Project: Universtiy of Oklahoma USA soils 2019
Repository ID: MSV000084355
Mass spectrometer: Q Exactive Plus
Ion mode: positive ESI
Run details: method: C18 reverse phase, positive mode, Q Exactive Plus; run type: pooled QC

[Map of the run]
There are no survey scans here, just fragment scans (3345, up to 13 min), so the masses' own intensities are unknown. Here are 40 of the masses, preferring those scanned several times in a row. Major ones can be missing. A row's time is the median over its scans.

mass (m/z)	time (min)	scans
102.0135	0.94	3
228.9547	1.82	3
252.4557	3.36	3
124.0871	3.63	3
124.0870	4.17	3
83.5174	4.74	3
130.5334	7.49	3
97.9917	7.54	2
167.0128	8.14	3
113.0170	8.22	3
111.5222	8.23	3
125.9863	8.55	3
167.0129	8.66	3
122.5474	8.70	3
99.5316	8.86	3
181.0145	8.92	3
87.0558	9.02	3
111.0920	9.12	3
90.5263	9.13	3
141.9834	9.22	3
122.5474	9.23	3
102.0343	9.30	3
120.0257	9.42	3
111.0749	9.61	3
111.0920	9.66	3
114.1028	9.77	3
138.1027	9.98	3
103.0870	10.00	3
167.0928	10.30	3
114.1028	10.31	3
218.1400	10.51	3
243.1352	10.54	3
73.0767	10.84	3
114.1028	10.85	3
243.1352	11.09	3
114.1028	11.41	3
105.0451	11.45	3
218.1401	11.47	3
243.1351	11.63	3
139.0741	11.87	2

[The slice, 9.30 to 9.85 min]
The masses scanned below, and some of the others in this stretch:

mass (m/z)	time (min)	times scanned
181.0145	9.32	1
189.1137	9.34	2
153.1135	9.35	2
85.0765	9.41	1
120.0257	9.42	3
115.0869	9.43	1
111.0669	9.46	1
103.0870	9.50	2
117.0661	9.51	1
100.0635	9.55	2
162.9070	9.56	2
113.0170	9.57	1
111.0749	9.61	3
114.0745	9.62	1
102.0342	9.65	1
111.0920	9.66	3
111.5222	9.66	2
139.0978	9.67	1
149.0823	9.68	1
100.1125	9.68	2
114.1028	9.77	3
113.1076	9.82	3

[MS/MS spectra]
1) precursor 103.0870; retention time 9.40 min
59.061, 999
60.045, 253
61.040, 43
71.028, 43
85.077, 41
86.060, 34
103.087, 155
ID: Likely formula C4H10N2O ([M+H]+, ion C4H11N2O+).
Peak formulas, by exact mass:
m/z 103.087 precursor
m/z 85.077 C4H9N2+
m/z 60.045 C2H6NO+
m/z 59.061 C2H7N2+
Ranked candidates for C4H10N2O [M+H]+:
2,5-dimethyl-1,3,4-oxadiazolidine, CC1NNC(C)O1: 9%
3,5-dimethyl-1,2,4-oxadiazolidine, CC1NOC(C)N1: 3%
something else: 88%

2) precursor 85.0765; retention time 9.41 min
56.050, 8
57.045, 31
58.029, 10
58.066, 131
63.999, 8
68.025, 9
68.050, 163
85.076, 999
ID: Ion formula C4H9N2+; adduct and structure open.
Peak formulas, by exact mass:
m/z 85.076 precursor
m/z 68.050 C4H6N+
m/z 58.066 C3H8N+
m/z 57.045 C2H5N2+
m/z 56.050 C3H6N+

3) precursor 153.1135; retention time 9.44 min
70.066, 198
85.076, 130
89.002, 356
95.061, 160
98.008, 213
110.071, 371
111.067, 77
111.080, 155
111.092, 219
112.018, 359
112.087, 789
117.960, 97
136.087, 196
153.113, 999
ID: Ion formula C7H13N4+; adduct and structure open.
Peak formulas, by exact mass:
m/z 153.113 precursor
m/z 136.087 C7H10N3+
m/z 112.087 C5H10N3+
m/z 111.092 C6H11N2+
m/z 111.067 C4H7N4+
m/z 110.071 C5H8N3+
m/z 95.061 C5H7N2+
m/z 85.076 C4H9N2+
m/z 70.066 C4H8N+

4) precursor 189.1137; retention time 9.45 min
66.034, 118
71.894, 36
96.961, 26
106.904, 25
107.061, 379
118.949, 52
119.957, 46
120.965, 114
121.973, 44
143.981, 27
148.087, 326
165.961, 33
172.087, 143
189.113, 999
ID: Ion formula C10H13N4+; adduct and structure open.
Peak formulas, by exact mass:
m/z 189.113 precursor
m/z 172.087 C10H10N3+
m/z 148.087 C8H10N3+
m/z 107.061 C6H7N2+
m/z 66.034 C4H4N+

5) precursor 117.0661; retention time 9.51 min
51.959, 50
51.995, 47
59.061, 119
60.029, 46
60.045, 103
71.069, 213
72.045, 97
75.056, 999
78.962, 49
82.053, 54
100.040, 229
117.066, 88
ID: Likely formula C4H8N2O2 ([M+H]+, ion C4H9N2O2+).
Peak formulas, by exact mass:
m/z 117.066 precursor
m/z 100.040 C4H6NO2+
m/z 75.056 C2H7N2O+
m/z 72.045 C3H6NO+
m/z 60.045 C2H6NO+
m/z 59.061 C2H7N2+
Ranked candidates for C4H8N2O2 [M+H]+:
N-[(Z)-methoxyiminomethyl]acetamide, CON=CNC(C)=O: 7%
CC(=O)NNC(C)=O: 7%
methyl N'-acetylcarbamimidate, COC(N)=NC(C)=O: 5%
something else: 81%

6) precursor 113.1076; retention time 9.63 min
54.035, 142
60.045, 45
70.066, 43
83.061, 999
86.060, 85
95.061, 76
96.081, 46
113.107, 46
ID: Ion formula C6H13N2+; adduct and structure open.
Peak formulas, by exact mass:
m/z 113.107 precursor
m/z 96.081 C6H10N+
m/z 83.061 C4H7N2+
m/z 70.066 C4H8N+
m/z 54.035 C3H4N+

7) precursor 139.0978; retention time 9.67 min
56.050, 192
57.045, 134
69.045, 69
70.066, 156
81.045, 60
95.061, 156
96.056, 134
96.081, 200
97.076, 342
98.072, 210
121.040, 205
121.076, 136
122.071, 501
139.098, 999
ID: Ion formula C6H11N4+; adduct and structure open.
Peak formulas, by exact mass:
m/z 139.098 precursor
m/z 122.071 C6H8N3+
m/z 98.072 C4H8N3+
m/z 97.076 C5H9N2+
m/z 96.056 C4H6N3+
m/z 95.061 C5H7N2+
m/z 81.045 C4H5N2+
m/z 70.066 C4H8N+
m/z 69.045 C3H5N2+
m/z 57.045 C2H5N2+
m/z 56.050 C3H6N+

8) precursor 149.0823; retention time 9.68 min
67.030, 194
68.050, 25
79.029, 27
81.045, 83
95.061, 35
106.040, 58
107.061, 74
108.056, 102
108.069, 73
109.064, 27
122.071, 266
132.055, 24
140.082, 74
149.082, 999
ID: Ion formula C7H9N4+; adduct and structure open.
Peak formulas, by exact mass:
m/z 149.082 precursor
m/z 132.055 C7H6N3+
m/z 122.071 C6H8N3+
m/z 108.069 C6H8N2+•
m/z 108.056 C5H6N3+
m/z 107.061 C6H7N2+
m/z 106.040 C5H4N3+
m/z 95.061 C5H7N2+
m/z 81.045 C4H5N2+
m/z 79.029 C4H3N2+
m/z 68.050 C4H6N+
m/z 67.030 C3H3N2+

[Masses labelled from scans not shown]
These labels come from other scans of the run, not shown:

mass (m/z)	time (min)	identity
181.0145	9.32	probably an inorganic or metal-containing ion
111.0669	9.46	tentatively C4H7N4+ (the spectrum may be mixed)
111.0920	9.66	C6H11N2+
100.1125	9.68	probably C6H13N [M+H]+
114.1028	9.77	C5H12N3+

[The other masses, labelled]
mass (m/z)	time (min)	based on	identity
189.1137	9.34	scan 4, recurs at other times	C10H13N4+ (perhaps background, or a peak's tail)
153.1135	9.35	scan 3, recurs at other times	C7H13N4+ (perhaps background, or a peak's tail)
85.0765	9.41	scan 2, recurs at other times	C4H9N2+ (perhaps background, or a peak's tail)
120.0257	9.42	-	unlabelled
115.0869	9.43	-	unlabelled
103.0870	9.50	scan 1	probably C4H10N2O [M+H]+
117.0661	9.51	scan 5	probably C4H8N2O2 [M+H]+
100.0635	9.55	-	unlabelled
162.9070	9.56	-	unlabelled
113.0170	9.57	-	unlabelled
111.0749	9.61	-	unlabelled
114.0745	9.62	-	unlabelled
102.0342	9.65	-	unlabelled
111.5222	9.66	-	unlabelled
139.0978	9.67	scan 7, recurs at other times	C6H11N4+ (perhaps background, or a peak's tail)
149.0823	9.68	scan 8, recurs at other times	C7H9N4+ (perhaps background, or a peak's tail)
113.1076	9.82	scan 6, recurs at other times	C6H13N2+ (perhaps background, or a peak's tail)